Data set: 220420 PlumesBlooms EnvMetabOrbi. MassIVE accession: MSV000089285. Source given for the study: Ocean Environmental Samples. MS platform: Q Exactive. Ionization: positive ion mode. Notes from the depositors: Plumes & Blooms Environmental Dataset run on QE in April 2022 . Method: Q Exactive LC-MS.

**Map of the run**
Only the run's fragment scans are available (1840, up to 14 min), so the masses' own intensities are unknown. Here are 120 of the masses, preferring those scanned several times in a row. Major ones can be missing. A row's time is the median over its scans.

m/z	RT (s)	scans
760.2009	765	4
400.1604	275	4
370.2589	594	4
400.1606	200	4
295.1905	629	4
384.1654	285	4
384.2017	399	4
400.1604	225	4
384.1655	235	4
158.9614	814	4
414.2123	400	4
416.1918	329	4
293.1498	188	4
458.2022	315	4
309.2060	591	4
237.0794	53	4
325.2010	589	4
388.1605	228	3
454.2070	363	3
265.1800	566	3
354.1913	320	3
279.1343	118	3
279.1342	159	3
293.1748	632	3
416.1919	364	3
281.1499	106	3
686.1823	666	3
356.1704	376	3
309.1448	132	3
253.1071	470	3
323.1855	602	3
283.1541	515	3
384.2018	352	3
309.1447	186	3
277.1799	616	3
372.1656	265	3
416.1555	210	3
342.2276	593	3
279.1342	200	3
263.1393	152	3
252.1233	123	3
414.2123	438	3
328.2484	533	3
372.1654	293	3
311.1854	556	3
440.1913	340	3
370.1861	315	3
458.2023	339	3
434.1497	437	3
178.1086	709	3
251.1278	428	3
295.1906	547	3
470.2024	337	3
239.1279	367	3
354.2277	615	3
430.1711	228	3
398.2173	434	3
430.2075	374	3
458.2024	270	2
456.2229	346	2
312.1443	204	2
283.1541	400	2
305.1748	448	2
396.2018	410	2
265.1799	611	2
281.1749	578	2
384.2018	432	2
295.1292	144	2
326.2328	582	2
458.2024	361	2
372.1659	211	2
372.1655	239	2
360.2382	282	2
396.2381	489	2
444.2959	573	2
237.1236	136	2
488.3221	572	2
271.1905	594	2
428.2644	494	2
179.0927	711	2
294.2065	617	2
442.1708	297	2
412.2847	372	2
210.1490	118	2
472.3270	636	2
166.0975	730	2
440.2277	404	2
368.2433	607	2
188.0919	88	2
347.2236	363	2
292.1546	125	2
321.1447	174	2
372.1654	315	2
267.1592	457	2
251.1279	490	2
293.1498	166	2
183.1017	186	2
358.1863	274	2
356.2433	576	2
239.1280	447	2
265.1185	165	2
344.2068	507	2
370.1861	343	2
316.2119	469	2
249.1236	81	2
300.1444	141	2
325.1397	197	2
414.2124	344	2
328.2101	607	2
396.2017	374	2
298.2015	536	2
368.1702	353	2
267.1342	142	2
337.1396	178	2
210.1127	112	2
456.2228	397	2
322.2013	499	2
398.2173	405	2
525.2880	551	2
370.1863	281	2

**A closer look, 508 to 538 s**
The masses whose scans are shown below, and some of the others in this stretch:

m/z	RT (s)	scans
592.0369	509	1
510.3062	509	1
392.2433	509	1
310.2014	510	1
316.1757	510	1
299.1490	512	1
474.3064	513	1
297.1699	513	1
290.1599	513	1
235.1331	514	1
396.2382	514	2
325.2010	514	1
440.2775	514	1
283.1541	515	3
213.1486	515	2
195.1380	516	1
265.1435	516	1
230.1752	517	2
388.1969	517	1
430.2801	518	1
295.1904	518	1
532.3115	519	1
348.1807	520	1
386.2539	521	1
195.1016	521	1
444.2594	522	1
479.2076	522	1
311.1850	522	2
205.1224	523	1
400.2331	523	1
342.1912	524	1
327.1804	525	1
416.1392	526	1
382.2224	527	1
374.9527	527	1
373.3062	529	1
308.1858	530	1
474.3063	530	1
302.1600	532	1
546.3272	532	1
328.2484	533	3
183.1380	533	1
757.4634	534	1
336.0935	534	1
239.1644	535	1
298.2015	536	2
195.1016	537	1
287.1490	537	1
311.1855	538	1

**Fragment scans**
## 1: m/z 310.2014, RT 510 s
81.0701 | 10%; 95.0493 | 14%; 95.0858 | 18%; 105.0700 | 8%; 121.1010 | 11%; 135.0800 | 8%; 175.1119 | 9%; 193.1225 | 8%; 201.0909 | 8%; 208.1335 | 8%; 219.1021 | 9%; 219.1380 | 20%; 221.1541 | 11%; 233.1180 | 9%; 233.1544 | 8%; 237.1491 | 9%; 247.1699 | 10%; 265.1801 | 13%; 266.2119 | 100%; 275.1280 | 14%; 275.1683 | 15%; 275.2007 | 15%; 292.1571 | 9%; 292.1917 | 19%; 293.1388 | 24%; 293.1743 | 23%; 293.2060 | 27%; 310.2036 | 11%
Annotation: The ion is C17H28NO4+.
Peak assignments:
  81.0701 C6H9+
  95.0493 C6H7O+
  95.0858 C7H11+
  105.0700 C8H9+
  121.1010 C9H13+
  135.0800 C9H11O+
  175.1119 C12H15O+
  193.1225 C12H17O2+
  208.1335 C12H18NO2+
  219.1380 C14H19O2+ loss of C3H9NO2
  221.1541 C14H21O2+ loss of C3H7NO2
  233.1180 C14H17O3+
  233.1544 C15H21O2+ loss of C2H7NO2
  237.1491 C14H21O3+ loss of C3H7NO
  247.1699 C16H23O2+ loss of CH5NO2
  265.1801 C16H25O3+ loss of CH3NO
  266.2119 C16H28NO2+ loss of CO2
  292.1917 C17H26NO3+ loss of H2O
  293.1743 C17H25O4+ loss of NH3
  310.2036 C17H28NO4+ (precursor)

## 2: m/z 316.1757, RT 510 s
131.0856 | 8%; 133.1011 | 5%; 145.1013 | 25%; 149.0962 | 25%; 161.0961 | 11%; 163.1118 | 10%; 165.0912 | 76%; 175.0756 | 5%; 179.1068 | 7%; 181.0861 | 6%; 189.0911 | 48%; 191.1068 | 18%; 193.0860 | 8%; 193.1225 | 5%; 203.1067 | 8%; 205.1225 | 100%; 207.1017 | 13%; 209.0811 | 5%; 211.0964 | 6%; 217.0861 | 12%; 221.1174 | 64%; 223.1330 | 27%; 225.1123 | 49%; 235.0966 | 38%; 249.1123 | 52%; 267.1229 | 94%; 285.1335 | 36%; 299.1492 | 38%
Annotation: Likely formula C15H22O6 ([M+NH4]+, ion C15H26NO6+).
Peak assignments:
  131.0856 C10H11+
  133.1011 C10H13+
  145.1013 C11H13+
  149.0962 C10H13O+
  161.0961 C11H13O+
  163.1118 C11H15O+
  165.0912 C10H13O2+
  179.1068 C11H15O2+
  181.0861 C10H13O3+
  189.0911 C12H13O2+
  191.1068 C12H15O2+
  193.1225 C12H17O2+
  203.1067 C13H15O2+
  205.1225 C13H17O2+
  207.1017 C12H15O3+
  211.0964 C11H15O4+
  217.0861 C13H13O3+
  221.1174 C13H17O3+
  223.1330 C13H19O3+ loss of C2H7NO3
  225.1123 C12H17O4+ loss of C3H9NO2
  235.0966 C13H15O4+
  249.1123 C14H17O4+
  267.1229 C14H19O5+
  285.1335 C14H21O6+ loss of CH5N
  299.1492 C15H23O6+ loss of NH3

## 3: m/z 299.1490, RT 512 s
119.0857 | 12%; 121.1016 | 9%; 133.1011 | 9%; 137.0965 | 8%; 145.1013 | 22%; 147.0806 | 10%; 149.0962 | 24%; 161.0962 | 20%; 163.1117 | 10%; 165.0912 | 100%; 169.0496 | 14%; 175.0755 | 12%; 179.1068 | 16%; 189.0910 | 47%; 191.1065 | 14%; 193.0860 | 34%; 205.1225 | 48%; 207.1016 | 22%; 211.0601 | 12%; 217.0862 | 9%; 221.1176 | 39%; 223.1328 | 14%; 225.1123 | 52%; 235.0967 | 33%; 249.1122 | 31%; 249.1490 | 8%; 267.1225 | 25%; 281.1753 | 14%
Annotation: Appears at about the same time as scan 2, and the two masses fit one molecule, C15H22O6, as [M+NH4]+ there and [M+H]+ here. That would make the ion C15H23O6+.
Peak assignments:
  119.0857 C9H11+
  121.1016 C9H13+
  133.1011 C10H13+
  137.0965 C9H13O+
  145.1013 C11H13+
  147.0806 C10H11O+
  149.0962 C10H13O+
  161.0962 C11H13O+
  163.1117 C11H15O+
  165.0912 C10H13O2+
  169.0496 C8H9O4+
  179.1068 C11H15O2+
  189.0910 C12H13O2+
  191.1065 C12H15O2+
  193.0860 C11H13O3+
  205.1225 C13H17O2+ loss of C2H6O4
  207.1016 C12H15O3+ loss of C3H8O3
  211.0601 C10H11O5+ loss of C5H12O
  217.0862 C13H13O3+
  221.1176 C13H17O3+ loss of C2H6O3
  223.1328 C13H19O3+ loss of C2H4O3
  225.1123 C12H17O4+ loss of C3H6O2
  235.0967 C13H15O4+
  249.1122 C14H17O4+
  267.1225 C14H19O5+ loss of CH4O

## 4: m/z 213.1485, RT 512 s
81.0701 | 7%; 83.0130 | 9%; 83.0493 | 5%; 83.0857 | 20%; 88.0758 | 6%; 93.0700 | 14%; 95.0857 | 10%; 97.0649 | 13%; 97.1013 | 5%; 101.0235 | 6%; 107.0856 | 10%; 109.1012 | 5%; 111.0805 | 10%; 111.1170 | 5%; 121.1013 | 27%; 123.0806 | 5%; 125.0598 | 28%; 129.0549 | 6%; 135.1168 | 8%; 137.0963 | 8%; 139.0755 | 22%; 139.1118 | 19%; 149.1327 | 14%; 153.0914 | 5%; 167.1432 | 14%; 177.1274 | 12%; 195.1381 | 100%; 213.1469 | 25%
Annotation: The ion is C12H21O3+.
Peak assignments:
  81.0701 C6H9+
  83.0130 C4H3O2+
  83.0493 C5H7O+
  83.0857 C6H11+
  93.0700 C7H9+
  95.0857 C7H11+
  97.0649 C6H9O+
  97.1013 C7H13+
  101.0235 C4H5O3+
  107.0856 C8H11+
  109.1012 C8H13+
  111.0805 C7H11O+
  111.1170 C8H15+
  121.1013 C9H13+ loss of C3H8O3
  123.0806 C8H11O+ loss of C4H10O2
  125.0598 C7H9O2+ loss of C5H12O
  129.0549 C6H9O3+ loss of C6H12
  135.1168 C10H15+ loss of C2H6O3
  137.0963 C9H13O+ loss of C3H8O2
  139.0755 C8H11O2+ loss of C4H10O
  139.1118 C9H15O+ loss of C3H6O2
  149.1327 C11H17+ loss of CH2O2 + H2O
  153.0914 C9H13O2+ loss of C3H8O
  167.1432 C11H19O+ loss of CH2O2
  177.1274 C12H17O+ loss of 2 H2O
  195.1381 C12H19O2+ loss of H2O
  213.1469 C12H21O3+ (precursor)

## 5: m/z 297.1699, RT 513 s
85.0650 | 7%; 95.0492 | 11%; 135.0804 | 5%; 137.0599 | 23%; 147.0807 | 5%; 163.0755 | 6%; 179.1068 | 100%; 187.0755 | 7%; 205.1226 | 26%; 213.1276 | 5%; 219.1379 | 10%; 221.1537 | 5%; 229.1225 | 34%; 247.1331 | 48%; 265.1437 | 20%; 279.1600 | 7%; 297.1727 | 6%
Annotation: Likely formula C16H24O5 ([M+H]+, ion C16H25O5+).
Peak assignments:
  85.0650 C5H9O+
  95.0492 C6H7O+
  135.0804 C9H11O+
  137.0599 C8H9O2+
  147.0807 C10H11O+
  163.0755 C10H11O2+
  179.1068 C11H15O2+
  205.1226 C13H17O2+ loss of C3H8O3
  213.1276 C15H17O+
  219.1379 C14H19O2+ loss of C2H6O3
  221.1537 C14H21O2+ loss of C2H4O3
  229.1225 C15H17O2+
  247.1331 C15H19O3+
  265.1437 C15H21O4+ loss of CH4O
  279.1600 C16H23O4+ loss of H2O
  297.1727 C16H25O5+ (precursor)

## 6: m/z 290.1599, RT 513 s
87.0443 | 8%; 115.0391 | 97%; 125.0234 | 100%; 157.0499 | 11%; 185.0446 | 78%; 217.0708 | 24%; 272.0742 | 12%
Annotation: Best ion formula, uncertain: C13H24NO6+.
Peak assignments:
  87.0443 C4H7O2+
  115.0391 C5H7O3+
  125.0234 C6H5O3+
  157.0499 C7H9O4+
  217.0708 C9H13O6+ loss of C4H11N

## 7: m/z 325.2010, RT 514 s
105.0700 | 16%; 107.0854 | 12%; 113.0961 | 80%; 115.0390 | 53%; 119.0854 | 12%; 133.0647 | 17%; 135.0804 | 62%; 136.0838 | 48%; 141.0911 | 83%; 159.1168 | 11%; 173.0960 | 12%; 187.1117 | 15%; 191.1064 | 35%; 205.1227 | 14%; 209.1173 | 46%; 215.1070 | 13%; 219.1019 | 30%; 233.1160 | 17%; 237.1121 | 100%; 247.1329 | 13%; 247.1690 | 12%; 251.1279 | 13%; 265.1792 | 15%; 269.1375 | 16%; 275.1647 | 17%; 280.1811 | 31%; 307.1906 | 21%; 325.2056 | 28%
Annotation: The ion is C18H29O5+.
Peak assignments:
  105.0700 C8H9+
  107.0854 C8H11+
  113.0961 C7H13O+
  115.0390 C5H7O3+
  119.0854 C9H11+
  133.0647 C9H9O+
  135.0804 C9H11O+
  141.0911 C8H13O2+
  159.1168 C12H15+
  173.0960 C12H13O+
  191.1064 C12H15O2+
  205.1227 C13H17O2+
  209.1173 C12H17O3+
  237.1121 C13H17O4+ loss of C5H12O
  247.1329 C15H19O3+
  247.1690 C16H23O2+ loss of C2H6O3
  251.1279 C14H19O4+ loss of C4H10O
  265.1792 C16H25O3+ loss of C2H4O2
  275.1647 C17H23O3+
  307.1906 C18H27O4+ loss of H2O

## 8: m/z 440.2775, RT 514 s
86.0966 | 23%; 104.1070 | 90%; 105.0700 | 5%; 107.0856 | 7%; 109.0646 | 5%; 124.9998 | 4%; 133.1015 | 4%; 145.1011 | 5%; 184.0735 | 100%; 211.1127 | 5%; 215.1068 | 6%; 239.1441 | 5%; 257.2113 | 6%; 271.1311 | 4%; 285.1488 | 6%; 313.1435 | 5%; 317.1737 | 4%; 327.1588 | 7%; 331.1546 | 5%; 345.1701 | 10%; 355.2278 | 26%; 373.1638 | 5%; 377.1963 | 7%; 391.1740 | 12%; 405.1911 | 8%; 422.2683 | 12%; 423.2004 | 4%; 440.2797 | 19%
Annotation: Fragments are those of a lysophosphatidylcholine. Mass fits LPC 12:0, C20H42NO7P, as [M+H]+. The spectrum gives chain length, not branching or attachment site.
Peak assignments:
  86.0966 C5H12N+
  104.1070 C5H14NO+
  105.0700 C8H9+
  107.0856 C8H11+
  109.0646 C7H9O+
  124.9998 C2H6O4P+
  133.1015 C10H13+
  145.1011 C11H13+
  184.0735 C5H15NO4P+
  211.1127 C15H15O+
  215.1068 C14H15O2+
  239.1441 C17H19O+
  257.2113 C15H29O3+
  271.1311 C10H24O6P+
  355.2278 C19H34NO3P+•
  440.2797 C20H43NO7P+ (precursor)

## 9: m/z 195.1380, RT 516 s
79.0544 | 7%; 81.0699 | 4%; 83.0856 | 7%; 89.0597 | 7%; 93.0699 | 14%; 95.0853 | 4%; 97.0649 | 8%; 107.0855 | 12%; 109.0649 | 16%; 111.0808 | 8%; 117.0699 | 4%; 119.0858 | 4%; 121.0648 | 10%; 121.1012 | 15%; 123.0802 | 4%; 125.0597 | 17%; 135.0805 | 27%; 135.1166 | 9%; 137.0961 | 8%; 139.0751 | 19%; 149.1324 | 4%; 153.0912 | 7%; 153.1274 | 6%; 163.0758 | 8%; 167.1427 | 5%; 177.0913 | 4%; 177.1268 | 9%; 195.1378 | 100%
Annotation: The ion is C12H19O2+.
Peak assignments:
  79.0544 C6H7+
  81.0699 C6H9+
  83.0856 C6H11+
  93.0699 C7H9+
  95.0853 C7H11+
  97.0649 C6H9O+ loss of C6H10O
  107.0855 C8H11+ loss of C4H8O2
  109.0649 C7H9O+ loss of C5H10O
  111.0808 C7H11O+ loss of C5H8O
  117.0699 C9H9+
  119.0858 C9H11+ loss of C3H8O2
  121.0648 C8H9O+ loss of C4H10O
  121.1012 C9H13+ loss of C3H6O2
  123.0802 C8H11O+ loss of C4H8O
  125.0597 C7H9O2+ loss of C5H10
  135.0805 C9H11O+ loss of C3H8O
  135.1166 C10H15+ loss of C2H4O2
  137.0961 C9H13O+ loss of C3H6O
  139.0751 C8H11O2+ loss of C4H8
  149.1324 C11H17+ loss of CH2O2
  153.0912 C9H13O2+ loss of C3H6
  153.1274 C10H17O+ loss of C2H2O
  167.1427 C11H19O+ loss of CO
  177.1268 C12H17O+ loss of H2O
  195.1378 C12H19O2+ (precursor)

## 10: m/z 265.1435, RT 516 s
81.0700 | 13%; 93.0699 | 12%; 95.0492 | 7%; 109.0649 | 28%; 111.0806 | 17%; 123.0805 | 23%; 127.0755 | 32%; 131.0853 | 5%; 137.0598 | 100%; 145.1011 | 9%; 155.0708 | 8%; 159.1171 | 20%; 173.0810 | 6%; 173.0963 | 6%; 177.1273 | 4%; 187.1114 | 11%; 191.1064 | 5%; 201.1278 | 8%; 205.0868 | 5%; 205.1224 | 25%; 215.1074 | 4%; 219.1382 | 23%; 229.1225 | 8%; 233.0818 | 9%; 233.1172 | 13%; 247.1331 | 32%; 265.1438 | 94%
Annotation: The ion is C15H21O4+.
Peak assignments:
  81.0700 C6H9+
  93.0699 C7H9+
  95.0492 C6H7O+
  109.0649 C7H9O+
  111.0806 C7H11O+
  123.0805 C8H11O+
  127.0755 C7H11O2+
  131.0853 C10H11+
  137.0598 C8H9O2+
  145.1011 C11H13+
  155.0708 C8H11O3+
  159.1171 C12H15+
  173.0810 C8H13O4+ loss of C7H8
  173.0963 C12H13O+ loss of C3H8O3
  177.1273 C12H17O+ loss of C3H4O3
  187.1114 C13H15O+ loss of C2H6O3
  191.1064 C12H15O2+ loss of C3H6O2
  201.1278 C14H17O+ loss of CH2O2 + H2O
  205.0868 C12H13O3+ loss of C3H8O
  205.1224 C13H17O2+ loss of C2H4O2
  215.1074 C14H15O2+
  219.1382 C14H19O2+ loss of CH2O2
  229.1225 C15H17O2+ loss of 2 H2O
  233.1172 C14H17O3+ loss of CH4O
  247.1331 C15H19O3+ loss of H2O
  265.1438 C15H21O4+ (precursor)

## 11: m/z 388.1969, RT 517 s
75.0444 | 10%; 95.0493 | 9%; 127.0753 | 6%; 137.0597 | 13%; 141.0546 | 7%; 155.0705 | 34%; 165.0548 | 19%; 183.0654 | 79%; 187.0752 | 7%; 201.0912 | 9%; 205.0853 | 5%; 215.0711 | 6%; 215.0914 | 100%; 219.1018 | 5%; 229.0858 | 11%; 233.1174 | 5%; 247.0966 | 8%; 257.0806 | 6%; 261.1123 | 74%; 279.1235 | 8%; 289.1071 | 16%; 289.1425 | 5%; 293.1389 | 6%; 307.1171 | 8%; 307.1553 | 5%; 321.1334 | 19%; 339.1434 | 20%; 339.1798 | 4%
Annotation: Likely formula C18H26O8 ([M+NH4]+, ion C18H30NO8+).
Peak assignments:
  75.0444 C3H7O2+
  95.0493 C6H7O+
  127.0753 C7H11O2+
  137.0597 C8H9O2+
  141.0546 C7H9O3+
  155.0705 C8H11O3+
  165.0548 C9H9O3+
  183.0654 C9H11O4+
  187.0752 C12H11O2+
  201.0912 C13H13O2+
  205.0853 C12H13O3+
  215.0914 C10H15O5+
  257.0806 C15H13O4+
  261.1123 C15H17O4+
  279.1235 C15H19O5+
  289.1071 C16H17O5+
  293.1389 C16H21O5+
  307.1171 C16H19O6+
  321.1334 C17H21O6+
  339.1434 C17H23O7+

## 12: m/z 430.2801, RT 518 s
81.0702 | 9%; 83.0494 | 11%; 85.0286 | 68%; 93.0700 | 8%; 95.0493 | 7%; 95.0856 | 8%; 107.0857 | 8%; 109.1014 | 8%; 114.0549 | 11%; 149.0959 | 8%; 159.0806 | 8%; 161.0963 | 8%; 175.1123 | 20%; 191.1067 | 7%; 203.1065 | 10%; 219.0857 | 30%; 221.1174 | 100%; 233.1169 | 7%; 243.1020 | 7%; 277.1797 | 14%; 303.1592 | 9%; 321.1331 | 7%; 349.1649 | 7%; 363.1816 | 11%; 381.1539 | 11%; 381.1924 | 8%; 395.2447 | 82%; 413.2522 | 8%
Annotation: The ion is C22H40NO7+.
Peak assignments:
  81.0702 C6H9+
  83.0494 C5H7O+
  85.0286 C4H5O2+
  93.0700 C7H9+
  95.0493 C6H7O+
  95.0856 C7H11+
  107.0857 C8H11+
  109.1014 C8H13+
  149.0959 C10H13O+
  159.0806 C11H11O+
  161.0963 C11H13O+
  175.1123 C12H15O+
  191.1067 C12H15O2+
  203.1065 C13H15O2+
  219.0857 C9H15O6+
  221.1174 C13H17O3+
  233.1169 C14H17O3+

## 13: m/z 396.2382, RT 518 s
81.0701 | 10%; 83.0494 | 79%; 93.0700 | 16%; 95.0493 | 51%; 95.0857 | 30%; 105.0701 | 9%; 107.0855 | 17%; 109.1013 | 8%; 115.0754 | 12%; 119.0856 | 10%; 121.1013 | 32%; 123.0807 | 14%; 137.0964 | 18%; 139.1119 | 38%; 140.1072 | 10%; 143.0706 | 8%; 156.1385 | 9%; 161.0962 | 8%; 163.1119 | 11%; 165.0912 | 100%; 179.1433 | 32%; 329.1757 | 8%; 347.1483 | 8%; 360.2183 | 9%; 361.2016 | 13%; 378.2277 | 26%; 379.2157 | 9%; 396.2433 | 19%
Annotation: The ion is C21H34NO6+.
Peak assignments:
  81.0701 C6H9+
  83.0494 C5H7O+
  93.0700 C7H9+
  95.0493 C6H7O+
  95.0857 C7H11+
  105.0701 C8H9+
  107.0855 C8H11+
  109.1013 C8H13+
  115.0754 C6H11O2+
  119.0856 C9H11+
  121.1013 C9H13+
  123.0807 C8H11O+
  137.0964 C9H13O+
  139.1119 C9H15O+
  143.0706 C7H11O3+
  156.1385 C9H18NO+
  161.0962 C11H13O+
  163.1119 C11H15O+
  165.0912 C10H13O2+
  179.1433 C12H19O+
  329.1757 C20H25O4+
  361.2016 C21H29O5+ loss of H2O + NH3
  378.2277 C21H32NO5+ loss of H2O

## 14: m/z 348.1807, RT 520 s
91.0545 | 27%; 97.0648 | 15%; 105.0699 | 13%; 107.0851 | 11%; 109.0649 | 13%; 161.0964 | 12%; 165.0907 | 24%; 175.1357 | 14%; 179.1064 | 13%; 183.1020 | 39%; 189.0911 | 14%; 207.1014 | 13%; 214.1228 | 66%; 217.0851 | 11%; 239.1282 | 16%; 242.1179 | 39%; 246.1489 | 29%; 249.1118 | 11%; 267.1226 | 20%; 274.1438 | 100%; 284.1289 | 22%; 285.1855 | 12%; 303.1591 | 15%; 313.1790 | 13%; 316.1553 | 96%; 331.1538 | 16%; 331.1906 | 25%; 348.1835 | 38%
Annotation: The ion is C19H26NO5+.
Peak assignments:
  91.0545 C7H7+
  97.0648 C6H9O+
  105.0699 C8H9+
  107.0851 C8H11+
  109.0649 C7H9O+
  161.0964 C11H13O+
  165.0907 C10H13O2+
  175.1357 C12H17N+•
  179.1064 C11H15O2+
  183.1020 C10H15O3+
  189.0911 C12H13O2+
  207.1014 C12H15O3+
  214.1228 C14H16NO+
  239.1282 C13H19O4+
  242.1179 C15H16NO2+
  246.1489 C15H20NO2+
  249.1118 C14H17O4+ loss of C5H9NO
  267.1226 C14H19O5+ loss of C5H7N
  274.1438 C16H20NO3+ loss of C3H6O2
  284.1289 C17H18NO3+
  303.1591 C18H23O4+ loss of CH3NO
  316.1553 C18H22NO4+ loss of CH4O
  331.1538 C19H23O5+ loss of NH3
  348.1835 C19H26NO5+ (precursor)

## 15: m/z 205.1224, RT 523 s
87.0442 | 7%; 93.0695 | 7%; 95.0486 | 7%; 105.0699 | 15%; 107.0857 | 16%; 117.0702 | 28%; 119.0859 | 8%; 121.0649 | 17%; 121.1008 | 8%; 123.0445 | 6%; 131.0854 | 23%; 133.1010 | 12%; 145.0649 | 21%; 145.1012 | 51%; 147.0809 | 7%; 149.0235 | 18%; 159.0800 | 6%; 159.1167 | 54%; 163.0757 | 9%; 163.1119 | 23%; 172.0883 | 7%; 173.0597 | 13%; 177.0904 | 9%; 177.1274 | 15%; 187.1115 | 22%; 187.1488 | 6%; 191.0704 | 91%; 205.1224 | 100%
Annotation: The ion is C13H17O2+.
Peak assignments:
  87.0442 C4H7O2+
  93.0695 C7H9+
  95.0486 C6H7O+
  105.0699 C8H9+
  107.0857 C8H11+ loss of C5H6O2
  117.0702 C9H9+ loss of C4H8O2
  119.0859 C9H11+ loss of C4H6O2
  121.0649 C8H9O+ loss of C5H8O
  121.1008 C9H13+ loss of C4H4O2
  123.0445 C7H7O2+ loss of C6H10
  131.0854 C10H11+ loss of C3H6O2
  133.1010 C10H13+ loss of C3H4O2
  145.0649 C10H9O+ loss of C3H8O
  145.1012 C11H13+ loss of C2H4O2
  147.0809 C10H11O+ loss of C3H6O
  159.0800 C11H11O+ loss of C2H6O
  159.1167 C12H15+ loss of CH2O2
  163.0757 C10H11O2+ loss of C3H6
  163.1119 C11H15O+ loss of C2H2O
  177.0904 C11H13O2+ loss of C2H4
  177.1274 C12H17O+ loss of CO
  187.1115 C13H15O+ loss of H2O
  205.1224 C13H17O2+ (precursor)

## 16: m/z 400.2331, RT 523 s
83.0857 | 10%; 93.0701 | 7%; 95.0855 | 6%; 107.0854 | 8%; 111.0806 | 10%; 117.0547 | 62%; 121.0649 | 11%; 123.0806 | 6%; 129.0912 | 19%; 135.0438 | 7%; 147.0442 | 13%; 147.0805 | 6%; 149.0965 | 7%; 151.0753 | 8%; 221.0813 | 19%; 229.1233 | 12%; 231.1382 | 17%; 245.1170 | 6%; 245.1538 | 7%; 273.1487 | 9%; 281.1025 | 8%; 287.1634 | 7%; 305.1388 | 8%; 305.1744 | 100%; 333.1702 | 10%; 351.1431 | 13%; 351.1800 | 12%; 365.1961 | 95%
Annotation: Likely formula C20H30O7 ([M+NH4]+, ion C20H34NO7+).
Peak assignments:
  83.0857 C6H11+
  93.0701 C7H9+
  95.0855 C7H11+
  107.0854 C8H11+
  111.0806 C7H11O+
  117.0547 C5H9O3+
  121.0649 C8H9O+
  123.0806 C8H11O+
  129.0912 C7H13O2+
  135.0438 C8H7O2+
  147.0442 C9H7O2+
  147.0805 C10H11O+
  149.0965 C10H13O+
  151.0753 C9H11O2+
  273.1487 C17H21O3+
  287.1634 C18H23O3+
  305.1388 C17H21O5+
  305.1744 C18H25O4+
  333.1702 C19H25O5+
  351.1800 C19H27O6+
  365.1961 C20H29O6+ loss of H2O + NH3

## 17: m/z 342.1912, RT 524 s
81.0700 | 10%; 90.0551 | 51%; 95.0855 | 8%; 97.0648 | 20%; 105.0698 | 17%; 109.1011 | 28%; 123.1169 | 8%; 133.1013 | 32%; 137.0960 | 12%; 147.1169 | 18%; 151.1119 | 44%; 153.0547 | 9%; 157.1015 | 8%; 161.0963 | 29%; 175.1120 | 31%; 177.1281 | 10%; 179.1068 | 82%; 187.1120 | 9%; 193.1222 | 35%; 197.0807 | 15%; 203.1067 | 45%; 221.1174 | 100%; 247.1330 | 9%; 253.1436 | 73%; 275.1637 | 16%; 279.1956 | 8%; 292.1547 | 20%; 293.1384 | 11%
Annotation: The ion is C17H28NO6+.
Peak assignments:
  81.0700 C6H9+
  90.0551 C3H8NO2+
  95.0855 C7H11+
  97.0648 C6H9O+
  105.0698 C8H9+
  109.1011 C8H13+
  123.1169 C9H15+
  133.1013 C10H13+
  137.0960 C9H13O+
  147.1169 C11H15+
  151.1119 C10H15O+
  153.0547 C8H9O3+
  157.1015 C12H13+
  161.0963 C11H13O+
  175.1120 C12H15O+
  177.1281 C12H17O+
  179.1068 C11H15O2+
  187.1120 C13H15O+
  193.1222 C12H17O2+
  197.0807 C10H13O4+
  221.1174 C13H17O3+
  247.1330 C15H19O3+
  253.1436 C14H21O4+ loss of C3H7NO2
  292.1547 C16H22NO4+
  293.1384 C16H21O5+

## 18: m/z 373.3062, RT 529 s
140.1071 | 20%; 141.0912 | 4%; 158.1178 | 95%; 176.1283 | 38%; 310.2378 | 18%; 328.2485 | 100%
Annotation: Best ion formula, uncertain: C20H41N2O4+.
Peak assignments:
  140.1071 C8H14NO+
  141.0912 C8H13O2+
  158.1178 C8H16NO2+
  176.1283 C8H18NO3+
  310.2378 C18H32NO3+
  328.2485 C18H34NO4+ loss of C2H7N

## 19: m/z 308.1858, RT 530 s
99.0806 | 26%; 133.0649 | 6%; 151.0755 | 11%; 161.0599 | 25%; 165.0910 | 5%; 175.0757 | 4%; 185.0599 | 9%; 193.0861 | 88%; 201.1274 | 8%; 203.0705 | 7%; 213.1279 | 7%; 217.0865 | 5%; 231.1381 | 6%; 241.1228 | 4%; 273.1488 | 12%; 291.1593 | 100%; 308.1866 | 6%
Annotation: Likely formula C17H22O4 ([M+NH4]+, ion C17H26NO4+).
Peak assignments:
  99.0806 C6H11O+
  133.0649 C9H9O+
  151.0755 C9H11O2+
  161.0599 C10H9O2+
  165.0910 C10H13O2+
  175.0757 C11H11O2+
  193.0861 C11H13O3+
  201.1274 C14H17O+
  213.1279 C15H17O+
  231.1381 C15H19O2+ loss of C2H7NO2
  241.1228 C16H17O2+
  273.1488 C17H21O3+ loss of H2O + NH3
  291.1593 C17H23O4+ loss of NH3
  308.1866 C17H26NO4+ (precursor)

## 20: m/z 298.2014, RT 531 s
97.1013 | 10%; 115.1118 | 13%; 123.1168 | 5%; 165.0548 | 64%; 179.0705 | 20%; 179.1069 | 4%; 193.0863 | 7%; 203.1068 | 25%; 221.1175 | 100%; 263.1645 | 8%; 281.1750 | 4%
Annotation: Likely formula C16H24O4 ([M+NH4]+, ion C16H28NO4+).
Peak assignments:
  97.1013 C7H13+
  115.1118 C7H15O+
  123.1168 C9H15+
  179.1069 C11H15O2+
  203.1068 C13H15O2+
  221.1175 C13H17O3+
  263.1645 C16H23O3+ loss of H2O + NH3
  281.1750 C16H25O4+ loss of NH3

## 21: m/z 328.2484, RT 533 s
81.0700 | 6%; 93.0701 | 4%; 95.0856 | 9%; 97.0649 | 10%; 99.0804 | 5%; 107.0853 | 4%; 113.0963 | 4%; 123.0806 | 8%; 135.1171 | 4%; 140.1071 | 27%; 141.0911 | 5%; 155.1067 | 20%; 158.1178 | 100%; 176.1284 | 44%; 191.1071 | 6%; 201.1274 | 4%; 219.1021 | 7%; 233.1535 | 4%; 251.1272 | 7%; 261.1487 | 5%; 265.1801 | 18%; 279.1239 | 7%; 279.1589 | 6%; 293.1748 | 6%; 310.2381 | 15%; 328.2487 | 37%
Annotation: The ion is C18H34NO4+.
Peak assignments:
  81.0700 C6H9+
  93.0701 C7H9+
  95.0856 C7H11+
  97.0649 C6H9O+
  99.0804 C6H11O+
  107.0853 C8H11+
  113.0963 C7H13O+
  123.0806 C8H11O+
  135.1171 C10H15+
  140.1071 C8H14NO+
  141.0911 C8H13O2+
  155.1067 C9H15O2+
  158.1178 C8H16NO2+
  176.1284 C8H18NO3+
  233.1535 C15H21O2+
  265.1801 C16H25O3+
  310.2381 C18H32NO3+ loss of H2O
  328.2487 C18H34NO4+ (precursor)

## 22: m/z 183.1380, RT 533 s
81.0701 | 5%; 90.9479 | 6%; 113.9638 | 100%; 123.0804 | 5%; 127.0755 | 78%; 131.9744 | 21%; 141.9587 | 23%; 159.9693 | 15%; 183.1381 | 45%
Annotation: Best ion formula, uncertain: C11H19O2+. This ion alone may not settle the call. Some main peaks are unassigned, so the spectrum may be mixed.

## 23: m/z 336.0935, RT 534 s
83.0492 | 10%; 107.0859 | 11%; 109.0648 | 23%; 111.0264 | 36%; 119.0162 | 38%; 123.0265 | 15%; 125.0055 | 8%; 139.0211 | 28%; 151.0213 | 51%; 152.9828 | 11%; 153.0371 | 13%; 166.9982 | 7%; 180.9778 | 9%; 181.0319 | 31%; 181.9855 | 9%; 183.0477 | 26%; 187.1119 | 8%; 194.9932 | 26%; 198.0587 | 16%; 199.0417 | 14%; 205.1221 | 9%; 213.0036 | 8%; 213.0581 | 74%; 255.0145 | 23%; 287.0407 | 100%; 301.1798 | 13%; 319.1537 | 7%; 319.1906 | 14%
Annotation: Best ion formula, uncertain: C13H22NO5S2+.
Peak assignments:
  83.0492 C5H7O+
  107.0859 C8H11+
  109.0648 C7H9O+
  111.0264 C6H7S+
  119.0162 C4H7O2S+
  123.0265 C7H7S+
  125.0055 C6H5OS+
  139.0211 C7H7OS+
  151.0213 C8H7OS+
  153.0371 C8H9OS+
  180.9778 C8H5OS2+
  181.0319 C9H9O2S+
  183.0477 C9H11O2S+
  198.0587 C9H12NO2S+
  199.0417 C9H11O3S+
  213.0581 C10H13O3S+
  255.0145 C11H11O3S2+
  287.0407 C12H15O4S2+

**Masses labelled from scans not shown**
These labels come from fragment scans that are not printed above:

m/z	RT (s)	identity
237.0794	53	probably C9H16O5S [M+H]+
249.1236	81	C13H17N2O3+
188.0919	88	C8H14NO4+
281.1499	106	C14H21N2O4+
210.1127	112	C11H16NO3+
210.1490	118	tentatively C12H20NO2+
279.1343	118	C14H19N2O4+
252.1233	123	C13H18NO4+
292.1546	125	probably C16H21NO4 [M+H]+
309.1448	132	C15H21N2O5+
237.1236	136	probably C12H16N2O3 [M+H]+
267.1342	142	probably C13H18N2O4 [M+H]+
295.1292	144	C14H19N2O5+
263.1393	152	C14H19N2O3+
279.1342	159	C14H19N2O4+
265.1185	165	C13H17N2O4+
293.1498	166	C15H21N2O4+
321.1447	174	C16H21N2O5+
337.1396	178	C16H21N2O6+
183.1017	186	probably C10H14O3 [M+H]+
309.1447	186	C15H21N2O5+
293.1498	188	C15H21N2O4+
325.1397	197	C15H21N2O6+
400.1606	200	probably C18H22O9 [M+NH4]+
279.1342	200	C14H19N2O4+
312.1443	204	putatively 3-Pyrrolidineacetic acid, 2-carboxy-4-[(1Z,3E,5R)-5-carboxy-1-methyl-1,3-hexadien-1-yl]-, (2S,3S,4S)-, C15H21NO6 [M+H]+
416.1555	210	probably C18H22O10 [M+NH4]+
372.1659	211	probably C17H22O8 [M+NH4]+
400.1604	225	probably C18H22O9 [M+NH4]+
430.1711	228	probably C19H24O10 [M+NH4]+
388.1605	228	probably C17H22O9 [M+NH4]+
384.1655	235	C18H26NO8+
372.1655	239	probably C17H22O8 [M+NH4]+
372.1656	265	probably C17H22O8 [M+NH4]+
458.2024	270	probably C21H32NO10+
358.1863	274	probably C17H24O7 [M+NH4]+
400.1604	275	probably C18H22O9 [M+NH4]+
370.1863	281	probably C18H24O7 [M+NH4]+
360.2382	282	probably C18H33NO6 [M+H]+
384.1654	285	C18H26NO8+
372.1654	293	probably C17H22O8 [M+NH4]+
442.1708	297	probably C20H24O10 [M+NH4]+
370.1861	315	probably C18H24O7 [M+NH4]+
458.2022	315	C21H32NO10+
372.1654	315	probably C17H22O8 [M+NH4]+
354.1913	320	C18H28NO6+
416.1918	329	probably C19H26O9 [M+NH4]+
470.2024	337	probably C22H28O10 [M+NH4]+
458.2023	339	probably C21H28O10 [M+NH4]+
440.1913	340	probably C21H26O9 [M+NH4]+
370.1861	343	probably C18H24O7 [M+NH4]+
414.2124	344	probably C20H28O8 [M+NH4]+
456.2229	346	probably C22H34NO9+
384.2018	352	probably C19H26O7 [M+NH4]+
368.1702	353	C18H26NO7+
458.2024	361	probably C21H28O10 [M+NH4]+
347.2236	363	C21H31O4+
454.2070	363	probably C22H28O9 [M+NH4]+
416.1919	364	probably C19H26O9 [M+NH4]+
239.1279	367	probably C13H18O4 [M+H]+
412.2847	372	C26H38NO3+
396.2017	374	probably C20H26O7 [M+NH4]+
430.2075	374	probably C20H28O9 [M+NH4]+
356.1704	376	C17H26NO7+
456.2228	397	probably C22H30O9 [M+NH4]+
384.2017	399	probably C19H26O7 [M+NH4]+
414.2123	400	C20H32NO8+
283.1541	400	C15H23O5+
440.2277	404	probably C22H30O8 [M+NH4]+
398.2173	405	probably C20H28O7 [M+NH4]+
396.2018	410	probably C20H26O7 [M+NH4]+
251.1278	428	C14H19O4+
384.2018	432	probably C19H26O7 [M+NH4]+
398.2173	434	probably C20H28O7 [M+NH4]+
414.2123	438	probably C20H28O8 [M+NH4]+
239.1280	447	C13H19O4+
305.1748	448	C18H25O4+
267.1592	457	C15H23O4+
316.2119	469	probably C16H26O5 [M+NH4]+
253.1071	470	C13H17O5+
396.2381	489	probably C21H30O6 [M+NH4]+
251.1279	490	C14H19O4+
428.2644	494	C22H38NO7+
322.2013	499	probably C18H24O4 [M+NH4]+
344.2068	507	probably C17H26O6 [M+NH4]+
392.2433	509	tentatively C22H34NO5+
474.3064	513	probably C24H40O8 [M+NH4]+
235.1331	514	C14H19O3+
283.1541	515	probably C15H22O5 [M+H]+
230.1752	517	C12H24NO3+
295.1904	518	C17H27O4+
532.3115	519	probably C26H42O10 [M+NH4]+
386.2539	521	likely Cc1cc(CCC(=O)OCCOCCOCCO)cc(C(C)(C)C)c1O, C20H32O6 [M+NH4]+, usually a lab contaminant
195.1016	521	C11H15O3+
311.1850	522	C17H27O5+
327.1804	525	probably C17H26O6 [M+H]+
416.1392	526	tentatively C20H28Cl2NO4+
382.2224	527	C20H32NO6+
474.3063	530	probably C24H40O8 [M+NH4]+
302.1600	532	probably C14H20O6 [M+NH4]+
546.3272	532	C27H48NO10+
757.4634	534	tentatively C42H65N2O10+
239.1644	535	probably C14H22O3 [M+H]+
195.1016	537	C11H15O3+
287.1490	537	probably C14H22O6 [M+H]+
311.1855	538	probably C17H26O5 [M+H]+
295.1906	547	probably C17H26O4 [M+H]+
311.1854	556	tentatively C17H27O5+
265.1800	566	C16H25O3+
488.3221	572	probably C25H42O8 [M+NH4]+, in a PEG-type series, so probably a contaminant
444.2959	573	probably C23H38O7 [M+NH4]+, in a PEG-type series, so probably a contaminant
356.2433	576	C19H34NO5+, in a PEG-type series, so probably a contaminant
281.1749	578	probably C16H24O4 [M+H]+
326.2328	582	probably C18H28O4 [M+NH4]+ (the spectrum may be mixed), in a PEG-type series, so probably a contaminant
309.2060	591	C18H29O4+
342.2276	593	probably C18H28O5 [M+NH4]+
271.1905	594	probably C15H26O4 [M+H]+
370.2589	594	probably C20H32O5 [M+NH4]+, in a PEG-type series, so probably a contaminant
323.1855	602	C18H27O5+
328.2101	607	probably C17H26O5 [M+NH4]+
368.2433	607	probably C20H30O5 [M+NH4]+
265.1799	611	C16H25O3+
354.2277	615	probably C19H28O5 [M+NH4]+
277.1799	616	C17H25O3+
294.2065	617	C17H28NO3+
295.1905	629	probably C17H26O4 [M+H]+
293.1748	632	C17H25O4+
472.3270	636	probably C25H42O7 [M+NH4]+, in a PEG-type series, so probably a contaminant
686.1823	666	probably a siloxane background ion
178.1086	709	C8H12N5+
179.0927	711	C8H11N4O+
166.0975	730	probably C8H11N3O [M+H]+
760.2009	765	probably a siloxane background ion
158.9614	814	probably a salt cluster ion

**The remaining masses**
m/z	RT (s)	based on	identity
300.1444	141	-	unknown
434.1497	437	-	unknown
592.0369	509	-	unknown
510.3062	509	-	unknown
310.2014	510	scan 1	C17H28NO4+
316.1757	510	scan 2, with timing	probably [M+NH4]+ of the molecule that gives 299.1490 (C15H22O6)
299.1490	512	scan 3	probably C15H22O6 [M+H]+
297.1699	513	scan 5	probably C16H24O5 [M+H]+
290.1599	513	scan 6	tentatively C13H24NO6+
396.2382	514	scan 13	C21H34NO6+
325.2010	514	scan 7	C18H29O5+
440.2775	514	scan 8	LPC 12:0, C20H42NO7P [M+H]+
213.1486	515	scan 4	C12H21O3+
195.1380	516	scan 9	C12H19O2+
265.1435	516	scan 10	C15H21O4+
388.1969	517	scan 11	probably C18H26O8 [M+NH4]+
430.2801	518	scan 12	C22H40NO7+
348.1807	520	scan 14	C19H26NO5+
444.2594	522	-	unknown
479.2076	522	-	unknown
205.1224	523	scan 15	C13H17O2+
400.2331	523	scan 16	probably C20H30O7 [M+NH4]+
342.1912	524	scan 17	C17H28NO6+
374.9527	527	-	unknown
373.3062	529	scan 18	tentatively C20H41N2O4+
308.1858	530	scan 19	probably C17H22O4 [M+NH4]+
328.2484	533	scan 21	C18H34NO4+
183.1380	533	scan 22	tentatively C11H19O2+ (the spectrum may be mixed)
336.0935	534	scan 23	tentatively C13H22NO5S2+
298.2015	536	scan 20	probably C16H24O4 [M+NH4]+
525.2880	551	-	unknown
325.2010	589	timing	probably [M+H]+ of the molecule that gives 342.2276 (C18H28O5)

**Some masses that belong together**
- At 512 s, 2 masses probably come from one molecule, C15H22O6: 299.1490 [M+H]+ and 316.1757 [M+NH4]+.
- At 593 s, 2 masses probably come from one molecule, C18H28O5: 342.2276 [M+NH4]+ and 325.2010 [M+H]+.